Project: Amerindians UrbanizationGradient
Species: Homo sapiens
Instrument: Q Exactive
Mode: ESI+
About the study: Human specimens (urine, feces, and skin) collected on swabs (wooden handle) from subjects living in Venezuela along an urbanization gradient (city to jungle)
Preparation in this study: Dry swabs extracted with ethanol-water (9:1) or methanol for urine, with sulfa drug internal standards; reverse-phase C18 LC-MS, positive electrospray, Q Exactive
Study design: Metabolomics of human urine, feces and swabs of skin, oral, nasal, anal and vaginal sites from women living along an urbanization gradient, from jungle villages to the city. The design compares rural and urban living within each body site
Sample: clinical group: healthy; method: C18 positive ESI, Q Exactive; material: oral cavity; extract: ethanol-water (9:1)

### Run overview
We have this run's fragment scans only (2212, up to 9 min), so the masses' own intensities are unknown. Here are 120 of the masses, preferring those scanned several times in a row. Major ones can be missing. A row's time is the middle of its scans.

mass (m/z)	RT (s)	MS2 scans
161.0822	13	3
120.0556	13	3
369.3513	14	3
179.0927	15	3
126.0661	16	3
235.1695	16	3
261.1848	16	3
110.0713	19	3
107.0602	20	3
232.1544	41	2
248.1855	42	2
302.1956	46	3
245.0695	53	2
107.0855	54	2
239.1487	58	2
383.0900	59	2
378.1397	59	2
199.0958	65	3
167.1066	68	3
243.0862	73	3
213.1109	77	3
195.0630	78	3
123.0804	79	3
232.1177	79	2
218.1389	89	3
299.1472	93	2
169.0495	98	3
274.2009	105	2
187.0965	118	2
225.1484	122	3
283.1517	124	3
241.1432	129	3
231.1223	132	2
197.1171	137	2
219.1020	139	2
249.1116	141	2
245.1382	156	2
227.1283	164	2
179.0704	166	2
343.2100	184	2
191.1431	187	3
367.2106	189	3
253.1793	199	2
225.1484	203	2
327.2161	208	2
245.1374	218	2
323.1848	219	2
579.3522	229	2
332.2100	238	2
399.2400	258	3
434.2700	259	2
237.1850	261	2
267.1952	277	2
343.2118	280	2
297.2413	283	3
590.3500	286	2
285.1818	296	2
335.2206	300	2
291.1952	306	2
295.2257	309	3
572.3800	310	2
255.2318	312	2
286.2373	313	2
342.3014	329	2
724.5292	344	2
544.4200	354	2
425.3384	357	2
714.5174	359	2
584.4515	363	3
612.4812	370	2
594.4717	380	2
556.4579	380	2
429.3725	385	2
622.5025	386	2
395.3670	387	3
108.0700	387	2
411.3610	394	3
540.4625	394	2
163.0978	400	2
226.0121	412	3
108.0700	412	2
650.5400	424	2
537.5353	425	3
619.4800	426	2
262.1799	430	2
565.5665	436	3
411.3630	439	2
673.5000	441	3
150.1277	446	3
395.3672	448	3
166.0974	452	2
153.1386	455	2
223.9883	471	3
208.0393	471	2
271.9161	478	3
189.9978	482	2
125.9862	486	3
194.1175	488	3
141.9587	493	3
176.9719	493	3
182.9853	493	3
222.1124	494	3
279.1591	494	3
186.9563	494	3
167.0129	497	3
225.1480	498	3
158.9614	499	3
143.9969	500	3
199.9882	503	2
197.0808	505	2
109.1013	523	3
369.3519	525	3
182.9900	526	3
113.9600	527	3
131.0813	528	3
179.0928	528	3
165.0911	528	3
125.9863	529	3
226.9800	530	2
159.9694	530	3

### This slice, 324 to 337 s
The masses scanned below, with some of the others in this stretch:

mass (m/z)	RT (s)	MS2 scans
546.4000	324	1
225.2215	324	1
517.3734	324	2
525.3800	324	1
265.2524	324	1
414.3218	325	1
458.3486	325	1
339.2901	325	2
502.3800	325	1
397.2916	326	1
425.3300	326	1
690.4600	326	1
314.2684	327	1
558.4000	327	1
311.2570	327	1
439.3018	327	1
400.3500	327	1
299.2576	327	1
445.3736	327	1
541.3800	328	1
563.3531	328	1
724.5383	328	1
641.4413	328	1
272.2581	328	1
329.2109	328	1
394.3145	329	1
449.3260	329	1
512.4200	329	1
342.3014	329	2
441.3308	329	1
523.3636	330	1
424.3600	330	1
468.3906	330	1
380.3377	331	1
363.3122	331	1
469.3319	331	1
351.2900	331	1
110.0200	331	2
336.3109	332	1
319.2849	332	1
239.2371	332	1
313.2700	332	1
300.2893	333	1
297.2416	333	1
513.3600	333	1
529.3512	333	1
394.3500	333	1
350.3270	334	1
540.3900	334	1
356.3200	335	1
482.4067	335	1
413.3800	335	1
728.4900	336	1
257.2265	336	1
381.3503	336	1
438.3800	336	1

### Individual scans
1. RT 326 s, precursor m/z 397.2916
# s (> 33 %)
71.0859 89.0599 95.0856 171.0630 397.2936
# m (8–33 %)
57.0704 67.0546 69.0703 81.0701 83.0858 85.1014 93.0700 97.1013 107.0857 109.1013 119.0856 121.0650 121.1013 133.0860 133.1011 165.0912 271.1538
Small ions: 121.0650 C8H9O+, 119.0856 C9H11+, 109.1013 C8H13+, 107.0857 C8H11+, 97.1013 C7H13+, 95.0856 C7H11+, 93.0700 C7H9+, 89.0599 C4H9O2+, 85.1014 C6H13+, 83.0858 C6H11+, 81.0701 C6H9+, 71.0859 C5H11+, 69.0703 C5H9+, 67.0546 C5H7+, 57.0704 C4H9+.

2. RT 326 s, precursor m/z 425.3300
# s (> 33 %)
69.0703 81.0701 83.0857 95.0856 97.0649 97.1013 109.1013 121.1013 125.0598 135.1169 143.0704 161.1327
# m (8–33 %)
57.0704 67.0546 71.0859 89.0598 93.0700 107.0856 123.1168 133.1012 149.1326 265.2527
Small ions: 161.1327 C12H17+, 149.1326 C11H17+, 143.0704 C7H11O3+, 135.1169 C10H15+, 125.0598 C7H9O2+, 123.1168 C9H15+, 109.1013 C8H13+, 107.0856 C8H11+, 97.1013 C7H13+, 97.0649 C6H9O+, 95.0856 C7H11+, 93.0700 C7H9+, 89.0598 C4H9O2+, 83.0857 C6H11+, 81.0701 C6H9+, 71.0859 C5H11+, 69.0703 C5H9+, 67.0546 C5H7+, 57.0704 C4H9+.

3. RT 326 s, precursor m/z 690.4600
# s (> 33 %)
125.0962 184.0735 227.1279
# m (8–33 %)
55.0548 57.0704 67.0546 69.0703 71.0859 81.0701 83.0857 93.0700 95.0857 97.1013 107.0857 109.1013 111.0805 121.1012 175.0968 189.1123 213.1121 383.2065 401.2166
Formula candidates: C39H64NO9+, score 0.17. Small ions: 111.0805 C7H11O+, 109.1013 C8H13+, 107.0857 C8H11+, 97.1013 C7H13+, 95.0857 C7H11+, 93.0700 C7H9+, 83.0857 C6H11+, 81.0701 C6H9+, 71.0859 C5H11+, 69.0703 C5H9+, 67.0546 C5H7+, 57.0704 C4H9+, 55.0548 C4H7+.

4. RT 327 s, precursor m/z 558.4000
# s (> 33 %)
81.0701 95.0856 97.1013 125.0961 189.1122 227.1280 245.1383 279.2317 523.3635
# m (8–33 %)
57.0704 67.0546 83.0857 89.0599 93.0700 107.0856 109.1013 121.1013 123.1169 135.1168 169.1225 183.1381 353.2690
Ion formula probably C30H56NO8+.
Fragment ions: m/z 523.3635 C30H51O7+; m/z 353.2690 C21H37O4+; m/z 279.2317 C18H31O2+; m/z 245.1383 C12H21O5+; m/z 227.1280 C12H19O4+; m/z 189.1122 C9H17O4+; m/z 183.1381 C11H19O2+; m/z 169.1225 C10H17O2+; m/z 135.1168 C10H15+; m/z 123.1169 C9H15+; m/z 109.1013 C8H13+; m/z 107.0856 C8H11+; m/z 97.1013 C7H13+; m/z 95.0856 C7H11+; m/z 93.0700 C7H9+; m/z 83.0857 C6H11+; m/z 81.0701 C6H9+; m/z 67.0546 C5H7+; m/z 57.0704 C4H9+

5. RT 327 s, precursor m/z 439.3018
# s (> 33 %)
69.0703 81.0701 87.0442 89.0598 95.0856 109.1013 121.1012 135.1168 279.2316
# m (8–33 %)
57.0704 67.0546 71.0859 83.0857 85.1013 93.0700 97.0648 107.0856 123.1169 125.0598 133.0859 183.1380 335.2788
Formula candidates: C20H43N2O8+, score 0.49. Small ions: 135.1168 C10H15+, 125.0598 C7H9O2+, 123.1169 C9H15+, 109.1013 C8H13+, 107.0856 C8H11+, 97.0648 C6H9O+, 95.0856 C7H11+, 93.0700 C7H9+, 89.0598 C4H9O2+, 87.0442 C4H7O2+, 85.1013 C6H13+, 83.0857 C6H11+, 81.0701 C6H9+, 71.0859 C5H11+, 69.0703 C5H9+, 67.0546 C5H7+, 57.0704 C4H9+.

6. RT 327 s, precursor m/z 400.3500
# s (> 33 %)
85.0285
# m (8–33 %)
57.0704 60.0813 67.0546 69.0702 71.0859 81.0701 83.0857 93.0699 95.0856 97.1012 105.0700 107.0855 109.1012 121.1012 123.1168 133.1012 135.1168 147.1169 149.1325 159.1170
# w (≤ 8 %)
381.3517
Small ions: 159.1170 C12H15+, 149.1325 C11H17+, 147.1169 C11H15+, 135.1168 C10H15+, 123.1168 C9H15+, 109.1012 C8H13+, 107.0855 C8H11+, 105.0700 C8H9+, 97.1012 C7H13+, 95.0856 C7H11+, 93.0699 C7H9+, 85.0285 C4H5O2+, 83.0857 C6H11+, 81.0701 C6H9+, 71.0859 C5H11+, 69.0702 C5H9+, 67.0546 C5H7+, 60.0813 C3H10N+, 57.0704 C4H9+.

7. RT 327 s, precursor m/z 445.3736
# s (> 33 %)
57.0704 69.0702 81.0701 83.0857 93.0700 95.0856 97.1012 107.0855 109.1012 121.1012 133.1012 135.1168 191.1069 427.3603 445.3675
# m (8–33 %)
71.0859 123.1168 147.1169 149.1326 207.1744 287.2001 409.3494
Small ions: 149.1326 C11H17+, 147.1169 C11H15+, 135.1168 C10H15+, 123.1168 C9H15+, 109.1012 C8H13+, 107.0855 C8H11+, 97.1012 C7H13+, 95.0856 C7H11+, 93.0700 C7H9+, 83.0857 C6H11+, 81.0701 C6H9+, 71.0859 C5H11+, 69.0702 C5H9+, 57.0704 C4H9+.

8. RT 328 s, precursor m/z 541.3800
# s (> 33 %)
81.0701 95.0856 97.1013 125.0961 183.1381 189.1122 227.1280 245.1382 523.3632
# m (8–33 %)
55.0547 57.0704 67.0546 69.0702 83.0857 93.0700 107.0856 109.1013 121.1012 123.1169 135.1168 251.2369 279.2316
Small ions: 135.1168 C10H15+, 123.1169 C9H15+, 109.1013 C8H13+, 107.0856 C8H11+, 97.1013 C7H13+, 95.0856 C7H11+, 93.0700 C7H9+, 83.0857 C6H11+, 81.0701 C6H9+, 69.0702 C5H9+, 67.0546 C5H7+, 57.0704 C4H9+, 55.0547 C4H7+.

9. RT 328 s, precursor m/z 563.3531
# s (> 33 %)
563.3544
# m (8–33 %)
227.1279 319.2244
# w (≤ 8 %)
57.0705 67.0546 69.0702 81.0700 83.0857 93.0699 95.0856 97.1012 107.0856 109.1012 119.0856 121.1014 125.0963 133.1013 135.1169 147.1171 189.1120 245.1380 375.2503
Ion C30H52NaO8+, likely [M+Na]+ of C30H52O8; structure open. This scan alone may not settle the call. Confidence 0.84.
Fragment ions: m/z 563.3544 C30H52NaO8+ precursor; m/z 375.2503 C21H36NaO4+; m/z 319.2244 C18H32NaO3+; m/z 245.1380 C12H21O5+; m/z 227.1279 C12H19O4+; m/z 189.1120 C9H17O4+; m/z 147.1171 C11H15+; m/z 135.1169 C10H15+; m/z 119.0856 C9H11+; m/z 109.1012 C8H13+; m/z 107.0856 C8H11+; m/z 97.1012 C7H13+; m/z 95.0856 C7H11+; m/z 93.0699 C7H9+; m/z 83.0857 C6H11+; m/z 81.0700 C6H9+; m/z 69.0702 C5H9+; m/z 67.0546 C5H7+; m/z 57.0705 C4H9+

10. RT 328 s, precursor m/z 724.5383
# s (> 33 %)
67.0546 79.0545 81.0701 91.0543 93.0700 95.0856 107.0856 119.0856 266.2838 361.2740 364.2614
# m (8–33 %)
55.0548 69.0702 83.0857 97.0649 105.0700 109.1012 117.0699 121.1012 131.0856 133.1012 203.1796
Formula candidates: C41H74NO9+, score 0.25. Small ions: 131.0856 C10H11+, 119.0856 C9H11+, 117.0699 C9H9+, 109.1012 C8H13+, 107.0856 C8H11+, 105.0700 C8H9+, 97.0649 C6H9O+, 95.0856 C7H11+, 93.0700 C7H9+, 91.0543 C7H7+, 83.0857 C6H11+, 81.0701 C6H9+, 79.0545 C6H7+, 69.0702 C5H9+, 67.0546 C5H7+, 55.0548 C4H7+.

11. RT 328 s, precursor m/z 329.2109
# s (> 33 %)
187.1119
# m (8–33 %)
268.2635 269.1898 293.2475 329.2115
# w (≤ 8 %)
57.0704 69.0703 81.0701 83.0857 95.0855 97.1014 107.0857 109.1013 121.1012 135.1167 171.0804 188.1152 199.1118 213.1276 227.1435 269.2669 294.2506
Tentatively methyl 7-oxodehydroabietate, COC(=O)C1(C)CCCC2(C)c3ccc(C(C)C)cc3C(=O)CC12 or a related isomer (C21H28O3, [M+H]+). Confidence 0.51.
Possible structures for C21H28O3 [M+H]+ (probability): methyl 7-oxodehydroabietate, COC(=O)C1(C)CCCC2(C)c3ccc(C(C)C)cc3C(=O)CC12: 36%; COC(=O)C1(C)CCCC2(C)c3cc(O)c(C(C)C)cc3C=CC12: 6%; C=C(C)c1cc(O)cc2c1CCC1C(C)(C(=O)OC)CCCC21C: 5%; not listed: 53%
Fragment ions: m/z 329.2115 C21H29O3+ precursor; m/z 269.1898 C19H25O+; m/z 227.1435 C16H19O+; m/z 213.1276 C15H17O+; m/z 199.1118 C14H15O+; m/z 187.1119 C13H15O+; m/z 109.1013 C8H13+; m/z 95.0855 C7H11+; m/z 83.0857 C6H11+; m/z 81.0701 C6H9+; m/z 69.0703 C5H9+; m/z 57.0704 C4H9+

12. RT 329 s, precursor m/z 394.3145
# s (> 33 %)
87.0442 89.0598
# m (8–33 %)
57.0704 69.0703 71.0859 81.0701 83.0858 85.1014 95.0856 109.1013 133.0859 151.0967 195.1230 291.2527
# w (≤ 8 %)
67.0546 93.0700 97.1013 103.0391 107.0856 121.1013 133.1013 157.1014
Ion formula probably C20H44NO6+. Confidence 0.52.
Possible structures for C20H40O6 [M+NH4]+ (probability): methyl 3-[2-[2-(2-decoxyethoxy)ethoxy]ethoxy]propanoate, CCCCCCCCCCOCCOCCOCCOCCC(=O)OC: 27%; 4-[2-[2-(2-decoxyethoxy)ethoxy]ethoxy]butanoic acid, CCCCCCCCCCOCCOCCOCCOCCCC(=O)O: 3%; not listed: 70%
Fragment ions: m/z 291.2527 C16H35O4+; m/z 195.1230 C8H19O5+; m/z 157.1014 C12H13+; m/z 151.0967 C6H15O4+; m/z 109.1013 C8H13+; m/z 107.0856 C8H11+; m/z 103.0391 C4H7O3+; m/z 97.1013 C7H13+; m/z 95.0856 C7H11+; m/z 93.0700 C7H9+; m/z 89.0598 C4H9O2+; m/z 87.0442 C4H7O2+; m/z 85.1014 C6H13+; m/z 83.0858 C6H11+; m/z 81.0701 C6H9+; m/z 71.0859 C5H11+; m/z 69.0703 C5H9+; m/z 67.0546 C5H7+; m/z 57.0704 C4H9+

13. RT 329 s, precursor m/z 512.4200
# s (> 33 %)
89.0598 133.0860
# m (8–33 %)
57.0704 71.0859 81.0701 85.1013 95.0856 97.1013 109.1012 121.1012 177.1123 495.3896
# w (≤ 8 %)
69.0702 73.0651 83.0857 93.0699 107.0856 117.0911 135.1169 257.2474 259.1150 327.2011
Small ions: 135.1169 C10H15+, 117.0911 C6H13O2+, 109.1012 C8H13+, 107.0856 C8H11+, 97.1013 C7H13+, 95.0856 C7H11+, 93.0699 C7H9+, 89.0598 C4H9O2+, 85.1013 C6H13+, 83.0857 C6H11+, 81.0701 C6H9+, 73.0651 C4H9O+, 71.0859 C5H11+, 69.0702 C5H9+, 57.0704 C4H9+.

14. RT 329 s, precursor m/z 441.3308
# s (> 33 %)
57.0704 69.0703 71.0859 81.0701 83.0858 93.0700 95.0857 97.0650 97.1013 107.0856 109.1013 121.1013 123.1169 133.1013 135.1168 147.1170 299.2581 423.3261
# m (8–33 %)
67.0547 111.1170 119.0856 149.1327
Formula candidates: C24H45N2O5+, score 0.18. Small ions: 149.1327 C11H17+, 147.1170 C11H15+, 135.1168 C10H15+, 123.1169 C9H15+, 119.0856 C9H11+, 111.1170 C8H15+, 109.1013 C8H13+, 107.0856 C8H11+, 97.1013 C7H13+, 97.0650 C6H9O+, 95.0857 C7H11+, 93.0700 C7H9+, 83.0858 C6H11+, 81.0701 C6H9+, 71.0859 C5H11+, 69.0703 C5H9+, 67.0547 C5H7+, 57.0704 C4H9+.

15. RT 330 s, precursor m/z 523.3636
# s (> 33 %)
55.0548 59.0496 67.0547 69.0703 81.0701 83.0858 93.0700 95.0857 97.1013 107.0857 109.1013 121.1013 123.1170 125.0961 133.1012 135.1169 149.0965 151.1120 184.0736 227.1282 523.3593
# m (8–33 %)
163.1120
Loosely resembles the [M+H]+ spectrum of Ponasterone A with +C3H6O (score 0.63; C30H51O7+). Formula candidates: C30H51O7+, score 0.84. Assuming C30H51O7+: assigned product ions: 227.1282 C12H19O4+, 163.1120 C11H15O+, 151.1120 C10H15O+, 149.0965 C10H13O+, 135.1169 C10H15+, 123.1170 C9H15+, 109.1013 C8H13+, 107.0857 C8H11+, 97.1013 C7H13+, 95.0857 C7H11+, 93.0700 C7H9+, 83.0858 C6H11+, 81.0701 C6H9+, 69.0703 C5H9+, 67.0547 C5H7+, 59.0496 C3H7O+, 55.0548 C4H7+.

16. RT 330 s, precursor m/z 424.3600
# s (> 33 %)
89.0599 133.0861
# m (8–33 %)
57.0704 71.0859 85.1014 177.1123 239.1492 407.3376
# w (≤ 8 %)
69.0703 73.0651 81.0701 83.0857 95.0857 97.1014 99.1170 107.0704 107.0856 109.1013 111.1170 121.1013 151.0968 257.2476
Small ions: 97.1014 C7H13+, 95.0857 C7H11+, 89.0599 C4H9O2+, 85.1014 C6H13+, 71.0859 C5H11+, 57.0704 C4H9+.

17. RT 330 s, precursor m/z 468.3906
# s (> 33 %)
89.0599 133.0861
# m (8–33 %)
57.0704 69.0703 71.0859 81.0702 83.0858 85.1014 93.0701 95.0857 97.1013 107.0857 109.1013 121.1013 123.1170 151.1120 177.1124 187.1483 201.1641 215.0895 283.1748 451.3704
Ion C24H54NO7+, likely [M+NH4]+ of C24H50O7; structure open. Confidence 0.76.
Possible structures for C24H50O7 [M+NH4]+ (probability): Hexaethylene glycol monododecyl ether, CCCCCCCCCCCCOCCOCCOCCOCCOCCOCCO: 49%; not listed: 51%
Fragment ions: m/z 283.1748 C12H27O7+; m/z 201.1641 C15H21+; m/z 187.1483 C14H19+; m/z 151.1120 C10H15O+; m/z 123.1170 C9H15+; m/z 109.1013 C8H13+; m/z 107.0857 C8H11+; m/z 97.1013 C7H13+; m/z 95.0857 C7H11+; m/z 93.0701 C7H9+; m/z 85.1014 C6H13+; m/z 83.0858 C6H11+; m/z 81.0702 C6H9+; m/z 71.0859 C5H11+; m/z 69.0703 C5H9+; m/z 57.0704 C4H9+

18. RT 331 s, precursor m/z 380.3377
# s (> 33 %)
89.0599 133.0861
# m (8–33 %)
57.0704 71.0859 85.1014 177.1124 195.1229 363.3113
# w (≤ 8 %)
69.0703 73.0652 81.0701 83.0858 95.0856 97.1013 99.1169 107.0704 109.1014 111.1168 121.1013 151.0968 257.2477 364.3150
Likely 3,6,9,12-Tetraoxatetracosan-1-ol, CCCCCCCCCCCCOCCOCCOCCOCCO or a close isomer (C20H42O5, [M+NH4]+). Confidence 0.79.
Fragment ions: m/z 363.3113 C20H43O5+; m/z 195.1229 C8H19O5+; m/z 151.0968 C6H15O4+; m/z 107.0704 C4H11O3+; m/z 97.1013 C7H13+; m/z 95.0856 C7H11+; m/z 85.1014 C6H13+; m/z 81.0701 C6H9+; m/z 71.0859 C5H11+; m/z 69.0703 C5H9+; m/z 57.0704 C4H9+

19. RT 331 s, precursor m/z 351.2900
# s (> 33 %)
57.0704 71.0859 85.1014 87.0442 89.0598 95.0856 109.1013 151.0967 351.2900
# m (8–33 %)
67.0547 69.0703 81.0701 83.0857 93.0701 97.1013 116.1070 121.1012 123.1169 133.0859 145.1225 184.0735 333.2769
Ion formula probably C22H39O3+. This scan alone may not settle the call. Confidence 0.89.
Fragment ions: m/z 351.2900 C22H39O3+ precursor; m/z 145.1225 C8H17O2+; m/z 123.1169 C9H15+; m/z 109.1013 C8H13+; m/z 97.1013 C7H13+; m/z 95.0856 C7H11+; m/z 93.0701 C7H9+; m/z 87.0442 C4H7O2+; m/z 85.1014 C6H13+; m/z 83.0857 C6H11+; m/z 81.0701 C6H9+; m/z 71.0859 C5H11+; m/z 69.0703 C5H9+; m/z 67.0547 C5H7+; m/z 57.0704 C4H9+

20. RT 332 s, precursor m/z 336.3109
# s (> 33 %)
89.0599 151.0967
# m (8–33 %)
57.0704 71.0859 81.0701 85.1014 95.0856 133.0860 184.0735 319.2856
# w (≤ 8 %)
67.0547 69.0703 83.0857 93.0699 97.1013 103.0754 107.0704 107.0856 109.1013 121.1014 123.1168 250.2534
Likely Triethylene Glycol Monododecyl Ether, CCCCCCCCCCCCOCCOCCOCCO or a close isomer (C18H38O4, [M+NH4]+). Confidence 0.78.
Fragment ions: m/z 319.2856 C18H39O4+; m/z 250.2534 C17H32N+; m/z 151.0967 C6H15O4+; m/z 109.1013 C8H13+; m/z 107.0704 C4H11O3+; m/z 97.1013 C7H13+; m/z 95.0856 C7H11+; m/z 85.1014 C6H13+; m/z 83.0857 C6H11+; m/z 81.0701 C6H9+; m/z 71.0859 C5H11+; m/z 69.0703 C5H9+; m/z 57.0704 C4H9+

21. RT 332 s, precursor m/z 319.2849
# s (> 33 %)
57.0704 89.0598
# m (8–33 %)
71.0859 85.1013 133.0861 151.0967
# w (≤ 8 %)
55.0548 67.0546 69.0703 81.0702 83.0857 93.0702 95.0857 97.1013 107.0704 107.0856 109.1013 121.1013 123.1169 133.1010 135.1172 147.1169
Appears at about the same time as scan 20, and together they fit one molecule, C18H38O4, as [M+NH4]+ there and [M+H]+ here. Level 2: Triethylene Glycol Monododecyl Ether | C18H38O4 | [M+H]+ | CCCCCCCCCCCCOCCOCCOCCO Branching and double-bond position are not determined by this spectrum.
Fragment ions: m/z 151.0967 C6H15O4+; m/z 107.0704 C4H11O3+; m/z 97.1013 C7H13+; m/z 85.1013 C6H13+; m/z 71.0859 C5H11+; m/z 57.0704 C4H9+

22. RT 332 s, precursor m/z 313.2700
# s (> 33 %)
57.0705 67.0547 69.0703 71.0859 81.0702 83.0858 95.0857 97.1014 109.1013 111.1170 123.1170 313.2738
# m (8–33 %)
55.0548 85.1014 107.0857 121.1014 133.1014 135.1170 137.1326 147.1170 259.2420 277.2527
Small ions: 111.1170 C8H15+, 109.1013 C8H13+, 107.0857 C8H11+, 97.1014 C7H13+, 95.0857 C7H11+, 85.1014 C6H13+, 83.0858 C6H11+, 81.0702 C6H9+, 71.0859 C5H11+, 69.0703 C5H9+, 67.0547 C5H7+, 57.0705 C4H9+, 55.0548 C4H7+.

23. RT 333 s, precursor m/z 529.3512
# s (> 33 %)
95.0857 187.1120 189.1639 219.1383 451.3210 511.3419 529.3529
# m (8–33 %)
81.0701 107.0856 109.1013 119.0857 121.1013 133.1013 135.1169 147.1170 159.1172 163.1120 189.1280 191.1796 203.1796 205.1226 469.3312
Ion C30H50NaO6+, likely [M+Na]+ of C30H50O6; structure open. This scan alone may not settle the call. Confidence 0.71.
Fragment ions: m/z 529.3529 C30H50NaO6+ precursor; m/z 511.3419 C30H48NaO5+; m/z 451.3210 C30H43O3+; m/z 219.1383 C14H19O2+; m/z 205.1226 C13H17O2+; m/z 203.1796 C15H23+; m/z 191.1796 C14H23+; m/z 189.1639 C14H21+; m/z 189.1280 C13H17O+; m/z 187.1120 C13H15O+; m/z 163.1120 C11H15O+; m/z 159.1172 C12H15+; m/z 147.1170 C11H15+; m/z 135.1169 C10H15+; m/z 119.0857 C9H11+; m/z 109.1013 C8H13+; m/z 107.0856 C8H11+; m/z 95.0857 C7H11+; m/z 81.0701 C6H9+

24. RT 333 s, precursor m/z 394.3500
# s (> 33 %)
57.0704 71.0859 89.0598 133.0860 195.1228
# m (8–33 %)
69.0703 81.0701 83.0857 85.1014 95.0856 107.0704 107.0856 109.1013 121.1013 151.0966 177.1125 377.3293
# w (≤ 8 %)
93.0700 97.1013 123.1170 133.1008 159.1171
Small ions: 159.1171 C12H15+, 123.1170 C9H15+, 109.1013 C8H13+, 107.0856 C8H11+, 107.0704 C4H11O3+, 97.1013 C7H13+, 95.0856 C7H11+, 93.0700 C7H9+, 89.0598 C4H9O2+, 85.1014 C6H13+, 83.0857 C6H11+, 81.0701 C6H9+, 71.0859 C5H11+, 69.0703 C5H9+, 57.0704 C4H9+.

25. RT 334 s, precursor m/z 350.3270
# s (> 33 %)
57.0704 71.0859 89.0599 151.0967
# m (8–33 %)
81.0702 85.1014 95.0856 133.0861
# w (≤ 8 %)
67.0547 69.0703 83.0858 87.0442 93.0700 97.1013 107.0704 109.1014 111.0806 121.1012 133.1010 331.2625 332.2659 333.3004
Tentatively 2-[2-(2-tridecoxyethoxy)ethoxy]ethanol, CCCCCCCCCCCCCOCCOCCOCCO or a related isomer (C19H40O4, [M+NH4]+). Confidence 0.56.
Fragment ions: m/z 333.3004 C19H41O4+; m/z 151.0967 C6H15O4+; m/z 111.0806 C7H11O+; m/z 109.1014 C8H13+; m/z 107.0704 C4H11O3+; m/z 97.1013 C7H13+; m/z 95.0856 C7H11+; m/z 93.0700 C7H9+; m/z 87.0442 C4H7O2+; m/z 85.1014 C6H13+; m/z 83.0858 C6H11+; m/z 81.0702 C6H9+; m/z 71.0859 C5H11+; m/z 69.0703 C5H9+; m/z 57.0704 C4H9+

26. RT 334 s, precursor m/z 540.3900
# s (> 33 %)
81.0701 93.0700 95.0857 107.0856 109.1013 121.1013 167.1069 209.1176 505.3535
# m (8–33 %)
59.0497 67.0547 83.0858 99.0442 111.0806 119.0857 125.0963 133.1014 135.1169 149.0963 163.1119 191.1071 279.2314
Ion formula probably C30H54NO7+. Confidence 0.56.
Fragment ions: m/z 505.3535 C30H49O6+; m/z 279.2314 C18H31O2+; m/z 209.1176 C12H17O3+; m/z 191.1071 C12H15O2+; m/z 167.1069 C10H15O2+; m/z 163.1119 C11H15O+; m/z 149.0963 C10H13O+; m/z 135.1169 C10H15+; m/z 119.0857 C9H11+; m/z 111.0806 C7H11O+; m/z 109.1013 C8H13+; m/z 107.0856 C8H11+; m/z 99.0442 C5H7O2+; m/z 95.0857 C7H11+; m/z 93.0700 C7H9+; m/z 83.0858 C6H11+; m/z 81.0701 C6H9+; m/z 67.0547 C5H7+; m/z 59.0497 C3H7O+

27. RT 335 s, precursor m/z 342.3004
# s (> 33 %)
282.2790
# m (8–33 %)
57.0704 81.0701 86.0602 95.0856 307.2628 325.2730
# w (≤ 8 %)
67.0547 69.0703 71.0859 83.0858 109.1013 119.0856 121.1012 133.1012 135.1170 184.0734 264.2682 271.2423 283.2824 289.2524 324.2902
Composition C20H40NO3+; not identified further. Confidence 1.00.
Fragment ions: m/z 325.2730 C20H37O3+; m/z 324.2902 C20H38NO2+; m/z 307.2628 C20H35O2+; m/z 289.2524 C20H33O+; m/z 282.2790 C18H36NO+; m/z 271.2423 C20H31+; m/z 264.2682 C18H34N+; m/z 135.1170 C10H15+; m/z 119.0856 C9H11+; m/z 109.1013 C8H13+; m/z 95.0856 C7H11+; m/z 83.0858 C6H11+; m/z 81.0701 C6H9+; m/z 71.0859 C5H11+; m/z 69.0703 C5H9+; m/z 67.0547 C5H7+; m/z 57.0704 C4H9+

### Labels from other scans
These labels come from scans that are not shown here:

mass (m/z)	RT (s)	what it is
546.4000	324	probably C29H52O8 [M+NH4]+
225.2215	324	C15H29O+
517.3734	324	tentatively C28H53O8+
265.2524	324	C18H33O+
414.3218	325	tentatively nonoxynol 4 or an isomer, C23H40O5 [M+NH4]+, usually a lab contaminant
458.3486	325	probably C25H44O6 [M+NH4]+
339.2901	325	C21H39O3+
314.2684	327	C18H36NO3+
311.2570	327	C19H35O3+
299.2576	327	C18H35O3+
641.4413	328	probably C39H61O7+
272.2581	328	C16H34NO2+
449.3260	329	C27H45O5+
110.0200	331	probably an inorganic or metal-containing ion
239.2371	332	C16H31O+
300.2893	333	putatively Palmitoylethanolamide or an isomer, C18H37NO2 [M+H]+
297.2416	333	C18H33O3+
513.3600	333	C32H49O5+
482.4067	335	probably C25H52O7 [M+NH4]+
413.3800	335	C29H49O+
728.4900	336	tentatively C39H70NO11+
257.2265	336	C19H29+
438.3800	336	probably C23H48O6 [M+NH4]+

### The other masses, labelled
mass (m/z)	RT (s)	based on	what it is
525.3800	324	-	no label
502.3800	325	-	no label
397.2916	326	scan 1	no label
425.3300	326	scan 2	no label
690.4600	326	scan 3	no label
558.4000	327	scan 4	tentatively C30H56NO8+
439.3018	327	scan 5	no label
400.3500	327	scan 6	no label
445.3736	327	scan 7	no label
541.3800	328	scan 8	no label
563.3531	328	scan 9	probably C30H52O8 [M+Na]+
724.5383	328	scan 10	no label
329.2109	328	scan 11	tentatively methyl 7-oxodehydroabietate or an isomer, C21H28O3 [M+H]+
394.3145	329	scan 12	tentatively C20H44NO6+
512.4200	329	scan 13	no label
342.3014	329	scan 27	C20H40NO3+
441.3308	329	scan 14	no label
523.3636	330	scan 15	no label
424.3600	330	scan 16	no label
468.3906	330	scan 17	probably C24H50O7 [M+NH4]+
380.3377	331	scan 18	likely 3,6,9,12-Tetraoxatetracosan-1-ol or an isomer, C20H42O5 [M+NH4]+, usually a lab contaminant
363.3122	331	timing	probably [M+H]+ of the molecule that gives 380.3377 (likely 3,6,9,12-Tetraoxatetracosan-1-ol or an isomer), usually a lab contaminant
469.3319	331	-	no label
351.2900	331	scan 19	tentatively C22H39O3+
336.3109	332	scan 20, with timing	probably [M+NH4]+ of the molecule that gives 319.2849 (putatively Triethylene Glycol Monododecyl Ether or an isomer), usually a lab contaminant
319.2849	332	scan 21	putatively Triethylene Glycol Monododecyl Ether or an isomer, C18H38O4 [M+H]+, usually a lab contaminant
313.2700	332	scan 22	no label
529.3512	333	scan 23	probably C30H50O6 [M+Na]+
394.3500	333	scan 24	no label
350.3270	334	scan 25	tentatively 2-[2-(2-tridecoxyethoxy)ethoxy]ethanol or an isomer, C19H40O4 [M+NH4]+, usually a lab contaminant
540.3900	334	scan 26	tentatively C30H54NO7+
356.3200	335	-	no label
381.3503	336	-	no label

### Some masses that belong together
- At 331 s, 2 masses probably come from one molecule, likely 3,6,9,12-Tetraoxatetracosan-1-ol or an isomer (C20H42O5), usually a lab contaminant: 380.3377 [M+NH4]+ and 363.3122 [M+H]+.
- At 332 s, 2 masses probably come from one molecule, putatively Triethylene Glycol Monododecyl Ether or an isomer (C18H38O4), usually a lab contaminant: 319.2849 [M+H]+ and 336.3109 [M+NH4]+.